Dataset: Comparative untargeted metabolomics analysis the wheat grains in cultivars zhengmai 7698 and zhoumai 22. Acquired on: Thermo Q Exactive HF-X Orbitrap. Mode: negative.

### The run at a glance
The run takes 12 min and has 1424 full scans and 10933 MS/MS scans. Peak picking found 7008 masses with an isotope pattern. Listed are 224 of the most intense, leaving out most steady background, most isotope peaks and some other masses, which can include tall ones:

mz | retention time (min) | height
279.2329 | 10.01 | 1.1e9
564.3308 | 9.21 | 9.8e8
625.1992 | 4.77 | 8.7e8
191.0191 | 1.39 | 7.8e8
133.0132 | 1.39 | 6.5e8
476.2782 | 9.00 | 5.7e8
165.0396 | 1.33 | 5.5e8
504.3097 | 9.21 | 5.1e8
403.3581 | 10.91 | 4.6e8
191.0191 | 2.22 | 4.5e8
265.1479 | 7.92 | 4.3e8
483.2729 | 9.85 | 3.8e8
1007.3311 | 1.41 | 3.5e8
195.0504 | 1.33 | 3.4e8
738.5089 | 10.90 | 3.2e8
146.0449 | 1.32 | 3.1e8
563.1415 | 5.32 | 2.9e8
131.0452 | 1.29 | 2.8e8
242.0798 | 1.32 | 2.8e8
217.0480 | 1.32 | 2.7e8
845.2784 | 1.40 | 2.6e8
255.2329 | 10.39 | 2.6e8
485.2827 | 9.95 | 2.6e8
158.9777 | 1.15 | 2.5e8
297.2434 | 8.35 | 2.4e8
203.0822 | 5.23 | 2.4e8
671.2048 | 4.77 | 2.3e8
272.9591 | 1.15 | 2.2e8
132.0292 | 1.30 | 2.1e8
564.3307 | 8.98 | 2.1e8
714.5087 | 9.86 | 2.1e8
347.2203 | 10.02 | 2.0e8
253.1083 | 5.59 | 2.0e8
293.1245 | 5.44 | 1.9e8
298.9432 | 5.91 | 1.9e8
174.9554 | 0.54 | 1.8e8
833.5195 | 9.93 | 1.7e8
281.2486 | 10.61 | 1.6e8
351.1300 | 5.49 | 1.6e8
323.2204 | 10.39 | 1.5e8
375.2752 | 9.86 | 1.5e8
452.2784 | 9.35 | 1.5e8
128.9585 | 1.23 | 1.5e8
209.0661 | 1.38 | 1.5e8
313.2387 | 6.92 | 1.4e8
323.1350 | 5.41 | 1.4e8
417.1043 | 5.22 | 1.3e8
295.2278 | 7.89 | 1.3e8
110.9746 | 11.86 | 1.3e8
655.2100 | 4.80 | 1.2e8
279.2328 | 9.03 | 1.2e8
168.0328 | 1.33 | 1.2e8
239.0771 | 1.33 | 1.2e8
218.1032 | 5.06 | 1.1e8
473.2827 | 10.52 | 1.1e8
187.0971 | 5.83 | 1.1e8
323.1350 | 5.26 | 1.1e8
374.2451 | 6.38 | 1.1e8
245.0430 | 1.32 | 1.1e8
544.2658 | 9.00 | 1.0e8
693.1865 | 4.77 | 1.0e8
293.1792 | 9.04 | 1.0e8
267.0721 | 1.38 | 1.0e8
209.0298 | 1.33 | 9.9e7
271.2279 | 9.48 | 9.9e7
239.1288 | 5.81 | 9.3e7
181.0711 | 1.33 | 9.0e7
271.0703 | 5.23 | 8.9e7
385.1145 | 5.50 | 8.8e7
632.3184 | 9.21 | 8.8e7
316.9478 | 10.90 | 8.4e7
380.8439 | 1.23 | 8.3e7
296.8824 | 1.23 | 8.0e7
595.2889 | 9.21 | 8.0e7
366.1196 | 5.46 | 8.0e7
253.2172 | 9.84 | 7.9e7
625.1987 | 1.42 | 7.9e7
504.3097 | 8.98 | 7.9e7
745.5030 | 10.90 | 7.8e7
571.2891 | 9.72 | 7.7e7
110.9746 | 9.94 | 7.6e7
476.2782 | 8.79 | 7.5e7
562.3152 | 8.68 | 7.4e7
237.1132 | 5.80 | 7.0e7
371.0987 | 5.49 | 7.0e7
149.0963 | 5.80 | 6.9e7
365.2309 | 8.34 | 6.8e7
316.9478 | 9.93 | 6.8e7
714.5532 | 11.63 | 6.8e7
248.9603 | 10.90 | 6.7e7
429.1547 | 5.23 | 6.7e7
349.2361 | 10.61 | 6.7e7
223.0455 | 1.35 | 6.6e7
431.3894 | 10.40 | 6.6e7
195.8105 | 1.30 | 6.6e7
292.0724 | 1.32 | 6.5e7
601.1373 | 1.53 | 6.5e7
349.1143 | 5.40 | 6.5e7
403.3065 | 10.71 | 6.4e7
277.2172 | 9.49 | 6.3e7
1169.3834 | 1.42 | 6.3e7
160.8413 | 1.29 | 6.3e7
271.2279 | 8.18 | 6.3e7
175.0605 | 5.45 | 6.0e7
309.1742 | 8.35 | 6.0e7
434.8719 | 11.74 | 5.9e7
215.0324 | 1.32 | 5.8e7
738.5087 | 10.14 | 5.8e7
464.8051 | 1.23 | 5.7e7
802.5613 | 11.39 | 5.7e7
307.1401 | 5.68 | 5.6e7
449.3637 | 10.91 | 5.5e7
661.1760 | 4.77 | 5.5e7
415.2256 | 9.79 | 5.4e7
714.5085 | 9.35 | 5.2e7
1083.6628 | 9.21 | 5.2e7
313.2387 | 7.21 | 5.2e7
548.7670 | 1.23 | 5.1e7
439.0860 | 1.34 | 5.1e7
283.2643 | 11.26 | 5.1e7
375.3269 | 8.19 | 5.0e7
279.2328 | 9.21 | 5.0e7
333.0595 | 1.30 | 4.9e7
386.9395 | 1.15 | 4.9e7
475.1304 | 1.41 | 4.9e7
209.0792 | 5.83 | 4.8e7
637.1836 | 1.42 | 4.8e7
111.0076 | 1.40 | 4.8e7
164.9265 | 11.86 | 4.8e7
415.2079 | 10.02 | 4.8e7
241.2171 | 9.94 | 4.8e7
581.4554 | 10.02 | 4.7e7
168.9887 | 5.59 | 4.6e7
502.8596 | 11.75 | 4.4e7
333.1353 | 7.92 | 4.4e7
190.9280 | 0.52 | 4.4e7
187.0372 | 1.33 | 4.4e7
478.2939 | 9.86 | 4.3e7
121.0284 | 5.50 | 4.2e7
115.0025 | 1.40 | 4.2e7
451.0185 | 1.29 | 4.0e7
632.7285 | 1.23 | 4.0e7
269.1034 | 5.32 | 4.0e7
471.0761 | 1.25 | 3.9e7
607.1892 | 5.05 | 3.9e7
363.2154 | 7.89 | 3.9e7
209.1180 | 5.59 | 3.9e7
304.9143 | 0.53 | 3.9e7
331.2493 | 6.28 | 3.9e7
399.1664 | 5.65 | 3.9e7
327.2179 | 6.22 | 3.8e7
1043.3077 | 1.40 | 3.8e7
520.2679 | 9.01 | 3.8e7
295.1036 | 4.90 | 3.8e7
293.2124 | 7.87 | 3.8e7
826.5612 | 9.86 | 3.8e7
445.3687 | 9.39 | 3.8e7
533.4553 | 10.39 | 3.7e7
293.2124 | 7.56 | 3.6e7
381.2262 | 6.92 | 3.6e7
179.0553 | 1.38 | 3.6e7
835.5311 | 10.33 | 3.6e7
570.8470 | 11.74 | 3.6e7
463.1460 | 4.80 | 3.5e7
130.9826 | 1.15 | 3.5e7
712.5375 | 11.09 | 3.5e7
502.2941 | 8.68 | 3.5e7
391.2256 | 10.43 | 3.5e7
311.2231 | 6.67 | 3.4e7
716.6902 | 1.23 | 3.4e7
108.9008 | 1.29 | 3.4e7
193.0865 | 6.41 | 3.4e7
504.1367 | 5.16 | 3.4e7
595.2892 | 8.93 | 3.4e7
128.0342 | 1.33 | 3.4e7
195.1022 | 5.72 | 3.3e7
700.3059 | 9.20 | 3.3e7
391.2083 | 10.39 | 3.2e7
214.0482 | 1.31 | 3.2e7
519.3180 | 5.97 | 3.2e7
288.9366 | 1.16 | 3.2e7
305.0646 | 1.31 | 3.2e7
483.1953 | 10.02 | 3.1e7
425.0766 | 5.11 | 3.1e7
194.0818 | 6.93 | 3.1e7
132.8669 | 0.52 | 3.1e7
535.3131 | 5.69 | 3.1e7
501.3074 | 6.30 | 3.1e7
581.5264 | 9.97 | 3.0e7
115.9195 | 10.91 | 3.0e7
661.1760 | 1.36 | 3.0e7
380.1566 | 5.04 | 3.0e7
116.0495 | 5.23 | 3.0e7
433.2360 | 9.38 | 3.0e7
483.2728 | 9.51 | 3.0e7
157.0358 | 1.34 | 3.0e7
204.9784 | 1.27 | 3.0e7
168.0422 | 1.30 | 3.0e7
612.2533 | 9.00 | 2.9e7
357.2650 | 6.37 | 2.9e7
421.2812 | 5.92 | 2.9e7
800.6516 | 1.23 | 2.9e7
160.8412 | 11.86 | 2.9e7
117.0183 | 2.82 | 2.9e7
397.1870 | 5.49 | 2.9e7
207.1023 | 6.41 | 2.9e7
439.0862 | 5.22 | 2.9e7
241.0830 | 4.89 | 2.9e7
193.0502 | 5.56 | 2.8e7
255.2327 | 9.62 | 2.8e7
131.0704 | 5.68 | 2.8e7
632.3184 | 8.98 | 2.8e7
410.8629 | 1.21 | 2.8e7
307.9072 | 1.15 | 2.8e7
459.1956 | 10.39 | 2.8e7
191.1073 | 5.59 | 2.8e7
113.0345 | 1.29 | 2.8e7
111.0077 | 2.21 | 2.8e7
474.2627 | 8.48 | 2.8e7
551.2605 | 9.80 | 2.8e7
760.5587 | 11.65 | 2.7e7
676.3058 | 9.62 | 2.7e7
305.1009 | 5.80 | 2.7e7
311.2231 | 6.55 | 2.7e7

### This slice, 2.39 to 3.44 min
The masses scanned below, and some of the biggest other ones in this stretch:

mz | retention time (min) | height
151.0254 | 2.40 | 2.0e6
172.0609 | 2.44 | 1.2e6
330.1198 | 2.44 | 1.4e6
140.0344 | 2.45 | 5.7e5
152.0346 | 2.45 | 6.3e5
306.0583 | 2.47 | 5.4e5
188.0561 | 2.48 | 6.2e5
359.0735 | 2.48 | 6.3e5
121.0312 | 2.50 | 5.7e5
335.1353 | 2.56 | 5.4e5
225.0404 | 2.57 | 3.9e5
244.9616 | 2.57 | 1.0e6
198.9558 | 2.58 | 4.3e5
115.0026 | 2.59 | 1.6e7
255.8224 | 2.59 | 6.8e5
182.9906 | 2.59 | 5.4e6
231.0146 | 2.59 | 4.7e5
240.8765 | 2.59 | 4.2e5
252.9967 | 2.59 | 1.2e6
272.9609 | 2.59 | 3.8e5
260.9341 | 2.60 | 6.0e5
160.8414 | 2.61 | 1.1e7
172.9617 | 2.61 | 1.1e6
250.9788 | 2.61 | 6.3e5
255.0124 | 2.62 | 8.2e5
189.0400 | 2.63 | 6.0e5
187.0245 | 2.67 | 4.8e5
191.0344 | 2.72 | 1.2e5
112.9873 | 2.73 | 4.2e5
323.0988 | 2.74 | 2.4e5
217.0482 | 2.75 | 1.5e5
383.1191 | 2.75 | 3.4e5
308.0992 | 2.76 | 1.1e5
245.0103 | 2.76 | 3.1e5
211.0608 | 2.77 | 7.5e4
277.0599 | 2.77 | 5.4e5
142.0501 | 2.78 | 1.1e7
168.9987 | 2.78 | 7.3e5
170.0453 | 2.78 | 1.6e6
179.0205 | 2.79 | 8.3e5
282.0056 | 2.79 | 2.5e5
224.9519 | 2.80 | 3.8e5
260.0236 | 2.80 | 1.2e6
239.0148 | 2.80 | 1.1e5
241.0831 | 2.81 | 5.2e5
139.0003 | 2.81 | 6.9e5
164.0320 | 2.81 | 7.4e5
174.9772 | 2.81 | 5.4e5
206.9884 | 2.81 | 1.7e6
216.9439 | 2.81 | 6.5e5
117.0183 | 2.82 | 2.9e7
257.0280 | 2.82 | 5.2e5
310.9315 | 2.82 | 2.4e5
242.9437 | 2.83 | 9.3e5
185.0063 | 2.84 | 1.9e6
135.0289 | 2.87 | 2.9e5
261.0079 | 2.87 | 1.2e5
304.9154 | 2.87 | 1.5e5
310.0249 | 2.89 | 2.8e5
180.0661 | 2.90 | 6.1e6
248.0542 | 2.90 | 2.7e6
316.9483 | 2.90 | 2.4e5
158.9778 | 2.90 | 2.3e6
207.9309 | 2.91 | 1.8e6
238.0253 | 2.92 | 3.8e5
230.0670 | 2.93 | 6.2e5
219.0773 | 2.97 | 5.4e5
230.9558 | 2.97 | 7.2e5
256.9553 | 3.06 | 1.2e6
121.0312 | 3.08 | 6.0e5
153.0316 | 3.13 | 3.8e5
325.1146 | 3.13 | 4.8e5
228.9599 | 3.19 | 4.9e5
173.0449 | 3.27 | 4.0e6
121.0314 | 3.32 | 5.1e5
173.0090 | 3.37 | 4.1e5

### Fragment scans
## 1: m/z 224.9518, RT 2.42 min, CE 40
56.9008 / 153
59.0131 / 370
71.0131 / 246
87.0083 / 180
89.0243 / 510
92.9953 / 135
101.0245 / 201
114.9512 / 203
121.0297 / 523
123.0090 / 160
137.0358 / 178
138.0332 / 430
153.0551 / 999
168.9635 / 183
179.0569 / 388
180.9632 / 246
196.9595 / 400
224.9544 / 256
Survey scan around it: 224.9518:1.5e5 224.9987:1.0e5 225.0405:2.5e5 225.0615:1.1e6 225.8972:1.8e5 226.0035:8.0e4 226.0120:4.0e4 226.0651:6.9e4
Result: No formula scored well. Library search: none. The spectrum may be mixed.

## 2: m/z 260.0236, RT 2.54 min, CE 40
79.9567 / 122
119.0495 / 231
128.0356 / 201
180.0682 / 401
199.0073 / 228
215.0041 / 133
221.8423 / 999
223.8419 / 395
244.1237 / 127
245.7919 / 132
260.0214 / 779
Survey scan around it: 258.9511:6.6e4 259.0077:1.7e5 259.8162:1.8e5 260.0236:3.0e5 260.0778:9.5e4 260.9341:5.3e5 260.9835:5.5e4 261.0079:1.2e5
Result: Tentative composition C9H10NO6S-. The spectrum may be mixed.

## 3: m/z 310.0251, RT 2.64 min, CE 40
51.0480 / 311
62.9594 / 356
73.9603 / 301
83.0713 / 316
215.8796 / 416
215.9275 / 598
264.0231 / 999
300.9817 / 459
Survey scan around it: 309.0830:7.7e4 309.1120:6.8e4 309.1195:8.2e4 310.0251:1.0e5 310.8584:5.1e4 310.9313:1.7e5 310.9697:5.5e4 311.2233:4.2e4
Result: Likely inorganic or metal-containing ion. (p = 0.65)

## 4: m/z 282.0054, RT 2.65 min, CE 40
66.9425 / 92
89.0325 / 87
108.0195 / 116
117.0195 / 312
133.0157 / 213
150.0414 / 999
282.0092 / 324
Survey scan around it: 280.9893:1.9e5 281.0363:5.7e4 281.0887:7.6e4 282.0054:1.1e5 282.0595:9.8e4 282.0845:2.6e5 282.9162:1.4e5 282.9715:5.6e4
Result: Composition C9H9NNaO6S-; not identified further. This ion alone may not settle the call. The spectrum may be mixed.

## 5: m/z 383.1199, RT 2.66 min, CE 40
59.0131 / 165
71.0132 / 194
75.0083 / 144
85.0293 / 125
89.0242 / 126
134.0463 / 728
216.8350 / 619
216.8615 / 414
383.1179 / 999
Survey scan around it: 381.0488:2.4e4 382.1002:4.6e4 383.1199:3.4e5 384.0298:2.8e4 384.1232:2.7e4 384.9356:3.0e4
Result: Tentative composition C14H23O12-. This scan alone may not settle the call. Some main peaks are unassigned, so the spectrum may be mixed.

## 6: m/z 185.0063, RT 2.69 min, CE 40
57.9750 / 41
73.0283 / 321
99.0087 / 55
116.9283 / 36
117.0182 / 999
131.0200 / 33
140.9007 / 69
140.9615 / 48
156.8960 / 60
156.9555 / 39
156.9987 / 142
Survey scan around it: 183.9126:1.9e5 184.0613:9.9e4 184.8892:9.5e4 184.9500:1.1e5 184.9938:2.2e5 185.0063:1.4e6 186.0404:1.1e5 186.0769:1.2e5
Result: No formula scored well. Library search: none.

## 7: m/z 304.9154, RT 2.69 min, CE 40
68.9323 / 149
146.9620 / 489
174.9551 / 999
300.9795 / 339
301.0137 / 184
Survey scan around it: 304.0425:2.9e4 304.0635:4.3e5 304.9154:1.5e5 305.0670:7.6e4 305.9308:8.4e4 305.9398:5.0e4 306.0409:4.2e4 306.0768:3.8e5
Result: Likely inorganic or metal-containing ion. (p = 0.65)

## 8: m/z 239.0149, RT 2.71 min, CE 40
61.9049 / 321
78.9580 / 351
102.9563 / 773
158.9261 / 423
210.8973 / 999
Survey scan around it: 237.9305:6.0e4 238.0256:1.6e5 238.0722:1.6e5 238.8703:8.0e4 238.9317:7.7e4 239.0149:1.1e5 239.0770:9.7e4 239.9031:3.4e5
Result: Likely inorganic or metal-containing ion. (p = 0.80) The spectrum may be mixed.

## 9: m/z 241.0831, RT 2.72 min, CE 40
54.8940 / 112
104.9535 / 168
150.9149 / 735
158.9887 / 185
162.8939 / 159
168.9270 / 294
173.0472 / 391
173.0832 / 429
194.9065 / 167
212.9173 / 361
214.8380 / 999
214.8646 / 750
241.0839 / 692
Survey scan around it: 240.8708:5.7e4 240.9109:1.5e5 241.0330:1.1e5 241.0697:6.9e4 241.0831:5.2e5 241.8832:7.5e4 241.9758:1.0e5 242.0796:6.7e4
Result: Likely inorganic or metal-containing ion. This scan alone may not settle the call. (p = 0.78) The spectrum may be mixed.

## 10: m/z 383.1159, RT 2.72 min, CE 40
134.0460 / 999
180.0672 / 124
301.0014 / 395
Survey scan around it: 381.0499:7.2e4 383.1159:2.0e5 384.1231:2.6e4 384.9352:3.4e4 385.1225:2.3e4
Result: Tentatively S-adenosylhomocysteine, Nc1ncnc2c1ncn2C1OC(CSCCC(N)C(=O)O)C(O)C1O (C14H20N6O5S, [M-H]-). (p = 0.63).
Structure candidates, most likely first: S-adenosylhomocysteine, Nc1ncnc2c1ncn2C1OC(CSCCC(N)C(=O)O)C(O)C1O as [M-H]-: 0.63; C[S+](CCC(N)C(=O)O)C1OC(n2cnc3c(N)ncnc32)C(O)C1O as [M-H]-: 0.06; Nc1ncnc2c1ncn2C1OC(CSC2CNC2)C(O)C1O as [M+HCOO]-: 0.04; something else: 0.27

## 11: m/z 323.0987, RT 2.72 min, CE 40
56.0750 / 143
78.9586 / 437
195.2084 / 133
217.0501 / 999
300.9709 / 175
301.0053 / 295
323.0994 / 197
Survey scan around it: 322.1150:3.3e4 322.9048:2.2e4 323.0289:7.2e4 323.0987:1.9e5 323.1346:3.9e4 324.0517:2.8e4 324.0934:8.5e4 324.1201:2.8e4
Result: Tentative composition C12H19O10-. This scan alone may not settle the call. Some main peaks are unassigned, so the spectrum may be mixed.

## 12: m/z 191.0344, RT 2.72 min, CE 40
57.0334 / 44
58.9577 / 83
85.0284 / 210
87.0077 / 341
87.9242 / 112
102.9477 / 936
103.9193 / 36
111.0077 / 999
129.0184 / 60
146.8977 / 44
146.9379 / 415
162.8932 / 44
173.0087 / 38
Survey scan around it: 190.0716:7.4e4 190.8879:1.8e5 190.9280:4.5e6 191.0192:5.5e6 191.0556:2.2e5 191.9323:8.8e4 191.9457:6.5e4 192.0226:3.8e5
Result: Likely inorganic or metal-containing ion. (p = 0.80) The spectrum may be mixed.

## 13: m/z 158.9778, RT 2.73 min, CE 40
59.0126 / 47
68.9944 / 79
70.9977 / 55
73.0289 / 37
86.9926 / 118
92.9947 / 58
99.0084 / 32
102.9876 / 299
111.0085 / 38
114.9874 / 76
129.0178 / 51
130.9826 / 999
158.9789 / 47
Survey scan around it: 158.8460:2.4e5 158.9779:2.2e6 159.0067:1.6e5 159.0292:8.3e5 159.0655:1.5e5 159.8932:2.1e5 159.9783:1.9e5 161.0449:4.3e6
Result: Reads as magnesium adduct ion (MgC3H3O6-). (p = 0.86)

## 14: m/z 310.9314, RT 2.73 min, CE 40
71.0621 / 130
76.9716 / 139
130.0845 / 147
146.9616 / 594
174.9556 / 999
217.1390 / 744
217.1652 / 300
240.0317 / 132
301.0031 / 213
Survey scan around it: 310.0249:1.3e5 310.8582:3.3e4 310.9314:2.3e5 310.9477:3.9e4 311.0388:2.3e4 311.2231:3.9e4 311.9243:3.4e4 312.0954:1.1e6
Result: Likely inorganic or metal-containing ion. This scan alone may not settle the call. (p = 0.78)

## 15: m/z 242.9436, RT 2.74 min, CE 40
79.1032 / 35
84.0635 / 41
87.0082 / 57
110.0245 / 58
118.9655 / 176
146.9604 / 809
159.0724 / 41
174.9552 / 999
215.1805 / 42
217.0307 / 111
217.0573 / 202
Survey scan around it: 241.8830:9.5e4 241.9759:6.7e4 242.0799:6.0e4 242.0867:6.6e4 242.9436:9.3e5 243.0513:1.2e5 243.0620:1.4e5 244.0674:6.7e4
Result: No formula scored well. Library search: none.

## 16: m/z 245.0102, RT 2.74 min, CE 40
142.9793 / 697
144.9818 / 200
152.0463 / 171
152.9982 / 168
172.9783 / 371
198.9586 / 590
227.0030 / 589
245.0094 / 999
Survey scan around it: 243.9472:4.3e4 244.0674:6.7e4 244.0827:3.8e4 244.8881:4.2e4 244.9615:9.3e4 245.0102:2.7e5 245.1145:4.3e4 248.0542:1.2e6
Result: Tentative composition C7H10NaO6S-. This ion alone may not settle the call.

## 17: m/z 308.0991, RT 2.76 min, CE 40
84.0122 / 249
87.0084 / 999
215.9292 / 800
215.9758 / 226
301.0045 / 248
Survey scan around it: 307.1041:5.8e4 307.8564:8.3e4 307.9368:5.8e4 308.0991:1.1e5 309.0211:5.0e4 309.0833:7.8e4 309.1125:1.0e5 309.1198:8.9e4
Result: Tentative composition C11H18NO9-. Some main peaks are unassigned, so the spectrum may be mixed. The spectrum may be mixed.

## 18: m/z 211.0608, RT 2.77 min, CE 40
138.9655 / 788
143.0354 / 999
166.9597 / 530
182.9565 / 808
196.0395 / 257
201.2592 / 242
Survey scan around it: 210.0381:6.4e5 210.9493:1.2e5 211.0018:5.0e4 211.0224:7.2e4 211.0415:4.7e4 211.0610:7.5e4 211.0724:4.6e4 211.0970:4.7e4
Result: Tentative composition C10H11O5-. The spectrum may be mixed.

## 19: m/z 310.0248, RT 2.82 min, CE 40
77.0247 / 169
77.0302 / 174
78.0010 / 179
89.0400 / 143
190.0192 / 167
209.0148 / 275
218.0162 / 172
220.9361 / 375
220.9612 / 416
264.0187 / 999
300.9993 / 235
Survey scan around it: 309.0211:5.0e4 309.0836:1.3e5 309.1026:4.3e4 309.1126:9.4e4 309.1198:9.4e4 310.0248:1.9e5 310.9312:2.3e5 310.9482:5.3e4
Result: Neutral losses: CH2O2 to 264.0187. No formula scored well. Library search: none.

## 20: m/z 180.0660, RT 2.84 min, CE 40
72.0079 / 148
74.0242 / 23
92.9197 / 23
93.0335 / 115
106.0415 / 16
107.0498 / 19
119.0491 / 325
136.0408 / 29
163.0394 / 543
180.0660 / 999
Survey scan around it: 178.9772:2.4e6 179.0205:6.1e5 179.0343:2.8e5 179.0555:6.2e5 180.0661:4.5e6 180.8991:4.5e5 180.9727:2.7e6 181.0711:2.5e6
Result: C9H11NO3, seen as [M-H]-. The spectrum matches Tyrosine, NC(Cc1ccc(O)cc1)C(=O)O (MSI level 2). Compound class: Organic acids and derivatives / Carboxylic acids and derivatives.
Peak formulas, by exact mass: 180.0660 precursor; 163.0394 C9H7O3- loss of NH3; 119.0491 C8H7O- loss of CH3NO2; 107.0498 C7H7O- (*Cc1ccc(O)cc1); 93.0335 C6H5O- (*c1ccc(O)cc1); 74.0242 C2H4NO2- glycinate; 72.0079 C2H2NO2- loss of C7H8O

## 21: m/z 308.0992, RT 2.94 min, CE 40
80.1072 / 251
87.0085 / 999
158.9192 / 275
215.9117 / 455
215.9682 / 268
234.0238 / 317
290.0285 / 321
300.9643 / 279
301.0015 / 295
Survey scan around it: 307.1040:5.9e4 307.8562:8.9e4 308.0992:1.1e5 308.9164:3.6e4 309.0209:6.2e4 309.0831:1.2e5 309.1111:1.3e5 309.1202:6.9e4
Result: Tentative composition C11H18NO9-. Some main peaks are unassigned, so the spectrum may be mixed. The spectrum may be mixed.

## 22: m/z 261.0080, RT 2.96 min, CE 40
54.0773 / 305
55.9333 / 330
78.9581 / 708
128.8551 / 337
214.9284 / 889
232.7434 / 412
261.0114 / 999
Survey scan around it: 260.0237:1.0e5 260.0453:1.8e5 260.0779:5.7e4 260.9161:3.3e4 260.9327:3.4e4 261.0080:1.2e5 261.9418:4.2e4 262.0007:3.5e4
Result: Likely inorganic or metal-containing ion. (p = 0.65) The spectrum may be mixed.

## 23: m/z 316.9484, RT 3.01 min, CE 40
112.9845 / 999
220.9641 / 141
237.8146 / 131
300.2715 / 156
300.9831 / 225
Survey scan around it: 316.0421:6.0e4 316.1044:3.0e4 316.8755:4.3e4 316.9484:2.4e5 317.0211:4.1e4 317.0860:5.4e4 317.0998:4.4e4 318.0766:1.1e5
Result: Likely inorganic or metal-containing ion. (p = 0.65) The spectrum may be mixed.

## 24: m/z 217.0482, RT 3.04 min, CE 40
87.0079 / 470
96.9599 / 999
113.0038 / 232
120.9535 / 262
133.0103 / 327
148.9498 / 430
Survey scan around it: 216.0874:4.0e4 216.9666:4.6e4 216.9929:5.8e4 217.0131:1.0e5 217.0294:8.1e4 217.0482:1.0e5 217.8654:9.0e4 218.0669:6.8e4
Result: Tentative composition C6H14ClO6-. This ion alone may not settle the call. Some main peaks are unassigned, so the spectrum may be mixed. The spectrum may be mixed.

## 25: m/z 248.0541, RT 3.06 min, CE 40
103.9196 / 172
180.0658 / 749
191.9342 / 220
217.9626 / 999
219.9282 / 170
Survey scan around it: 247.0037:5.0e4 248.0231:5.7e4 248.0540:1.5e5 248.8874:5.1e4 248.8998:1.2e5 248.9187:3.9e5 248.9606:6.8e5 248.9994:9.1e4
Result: This mass peaks at the same time as that of scan 20, and the two masses fit one molecule, C9H11NO3, as [M-H]- there and [M-H+HCOONa]- here. From this scan alone: Likely inorganic or metal-containing ion. (p = 0.65)

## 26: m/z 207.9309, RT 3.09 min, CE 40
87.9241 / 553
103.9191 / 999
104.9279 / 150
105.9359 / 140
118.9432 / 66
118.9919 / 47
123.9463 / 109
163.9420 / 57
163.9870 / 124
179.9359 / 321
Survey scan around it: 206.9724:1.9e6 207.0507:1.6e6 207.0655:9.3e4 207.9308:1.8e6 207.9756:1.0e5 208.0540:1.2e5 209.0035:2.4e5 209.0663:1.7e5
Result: Likely inorganic or metal-containing ion. (p = 0.80)

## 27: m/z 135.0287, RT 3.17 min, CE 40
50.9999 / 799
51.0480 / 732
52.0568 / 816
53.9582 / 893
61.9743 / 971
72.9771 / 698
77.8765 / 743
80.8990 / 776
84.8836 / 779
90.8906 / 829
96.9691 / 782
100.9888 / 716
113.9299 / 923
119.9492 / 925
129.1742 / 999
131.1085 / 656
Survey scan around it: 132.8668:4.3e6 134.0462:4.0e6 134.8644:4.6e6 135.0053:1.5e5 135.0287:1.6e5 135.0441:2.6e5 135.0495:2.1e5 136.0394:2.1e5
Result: Likely inorganic or metal-containing ion. (p = 0.65) The spectrum may be mixed.

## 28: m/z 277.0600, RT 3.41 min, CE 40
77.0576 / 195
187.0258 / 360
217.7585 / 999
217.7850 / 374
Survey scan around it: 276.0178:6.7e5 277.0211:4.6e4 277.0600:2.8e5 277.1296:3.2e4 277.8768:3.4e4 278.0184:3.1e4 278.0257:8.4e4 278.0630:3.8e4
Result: Likely inorganic or metal-containing ion. (p = 0.65)

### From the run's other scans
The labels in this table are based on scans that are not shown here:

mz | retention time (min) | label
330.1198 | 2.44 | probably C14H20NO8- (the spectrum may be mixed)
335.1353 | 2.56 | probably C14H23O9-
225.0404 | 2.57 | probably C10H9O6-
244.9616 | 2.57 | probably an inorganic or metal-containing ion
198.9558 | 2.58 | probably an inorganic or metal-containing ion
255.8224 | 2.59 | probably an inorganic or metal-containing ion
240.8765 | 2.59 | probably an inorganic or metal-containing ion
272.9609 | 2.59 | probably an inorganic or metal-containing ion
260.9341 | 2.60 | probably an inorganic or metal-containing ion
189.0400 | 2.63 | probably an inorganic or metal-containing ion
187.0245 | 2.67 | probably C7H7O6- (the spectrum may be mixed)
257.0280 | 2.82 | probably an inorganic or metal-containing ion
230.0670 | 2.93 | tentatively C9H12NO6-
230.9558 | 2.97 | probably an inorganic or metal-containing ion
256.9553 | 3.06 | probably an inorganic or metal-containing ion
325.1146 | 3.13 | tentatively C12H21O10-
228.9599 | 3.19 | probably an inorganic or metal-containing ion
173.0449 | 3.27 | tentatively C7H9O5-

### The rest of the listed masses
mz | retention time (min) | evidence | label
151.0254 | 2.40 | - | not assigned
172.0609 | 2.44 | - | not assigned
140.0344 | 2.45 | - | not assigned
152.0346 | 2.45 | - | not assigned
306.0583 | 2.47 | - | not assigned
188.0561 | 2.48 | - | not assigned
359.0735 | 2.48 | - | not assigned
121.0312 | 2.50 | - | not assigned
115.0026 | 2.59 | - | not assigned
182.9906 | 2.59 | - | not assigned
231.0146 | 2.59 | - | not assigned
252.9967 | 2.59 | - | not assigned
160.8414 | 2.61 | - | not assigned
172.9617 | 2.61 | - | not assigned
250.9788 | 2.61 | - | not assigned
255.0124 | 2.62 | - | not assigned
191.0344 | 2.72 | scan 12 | probably an inorganic or metal-containing ion
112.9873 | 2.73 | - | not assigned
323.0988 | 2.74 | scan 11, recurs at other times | tentatively C12H19O10- (the spectrum may be mixed) (perhaps background, or a peak's tail)
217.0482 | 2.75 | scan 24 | tentatively C6H14ClO6- (the spectrum may be mixed)
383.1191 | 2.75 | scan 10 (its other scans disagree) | tentatively S-adenosylhomocysteine, C14H20N6O5S [M-H]-
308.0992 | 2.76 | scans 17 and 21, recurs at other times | tentatively C11H18NO9- (the spectrum may be mixed) (perhaps background, or a peak's tail)
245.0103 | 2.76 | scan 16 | tentatively C7H10NaO6S-
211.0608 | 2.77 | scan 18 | tentatively C10H11O5- (the spectrum may be mixed)
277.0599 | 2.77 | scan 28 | probably an inorganic or metal-containing ion
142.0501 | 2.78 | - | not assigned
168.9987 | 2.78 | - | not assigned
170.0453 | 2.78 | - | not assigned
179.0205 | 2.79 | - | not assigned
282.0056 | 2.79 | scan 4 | probably C9H9NNaO6S- (the spectrum may be mixed)
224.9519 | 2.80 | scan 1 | not assigned
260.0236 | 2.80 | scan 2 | tentatively C9H10NO6S- (the spectrum may be mixed)
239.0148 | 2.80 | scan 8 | probably an inorganic or metal-containing ion
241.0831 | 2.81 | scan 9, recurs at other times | probably an inorganic or metal-containing ion (perhaps background, or a peak's tail)
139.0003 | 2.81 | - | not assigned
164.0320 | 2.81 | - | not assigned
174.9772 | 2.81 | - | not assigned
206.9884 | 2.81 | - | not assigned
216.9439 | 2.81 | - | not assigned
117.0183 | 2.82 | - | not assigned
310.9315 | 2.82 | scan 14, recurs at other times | probably an inorganic or metal-containing ion (perhaps background, or a peak's tail)
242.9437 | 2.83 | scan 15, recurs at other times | not assigned (perhaps background, or a peak's tail)
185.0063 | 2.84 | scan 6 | not assigned
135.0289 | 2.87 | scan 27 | probably an inorganic or metal-containing ion
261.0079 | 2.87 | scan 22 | probably an inorganic or metal-containing ion
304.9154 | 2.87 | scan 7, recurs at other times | probably an inorganic or metal-containing ion (perhaps background, or a peak's tail)
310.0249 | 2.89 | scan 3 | probably an inorganic or metal-containing ion
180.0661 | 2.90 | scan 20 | putatively Tyrosine, C9H11NO3 [M-H]-
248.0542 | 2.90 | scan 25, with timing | probably [M-H+HCOONa]- of the molecule that gives 180.0661 (putatively Tyrosine)
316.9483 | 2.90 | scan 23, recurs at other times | probably an inorganic or metal-containing ion (perhaps background, or a peak's tail)
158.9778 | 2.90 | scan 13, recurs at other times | probably a magnesium adduct ion (perhaps background, or a peak's tail)
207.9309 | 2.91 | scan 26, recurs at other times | probably an inorganic or metal-containing ion (perhaps background, or a peak's tail)
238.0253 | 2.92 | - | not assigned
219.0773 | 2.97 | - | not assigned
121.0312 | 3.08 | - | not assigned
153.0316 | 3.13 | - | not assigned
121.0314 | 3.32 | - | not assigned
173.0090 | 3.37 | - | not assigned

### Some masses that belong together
- At 2.90 min, 2 masses probably come from one molecule, putatively Tyrosine (C9H11NO3): 180.0661 [M-H]- and 248.0542 [M-H+HCOONa]-.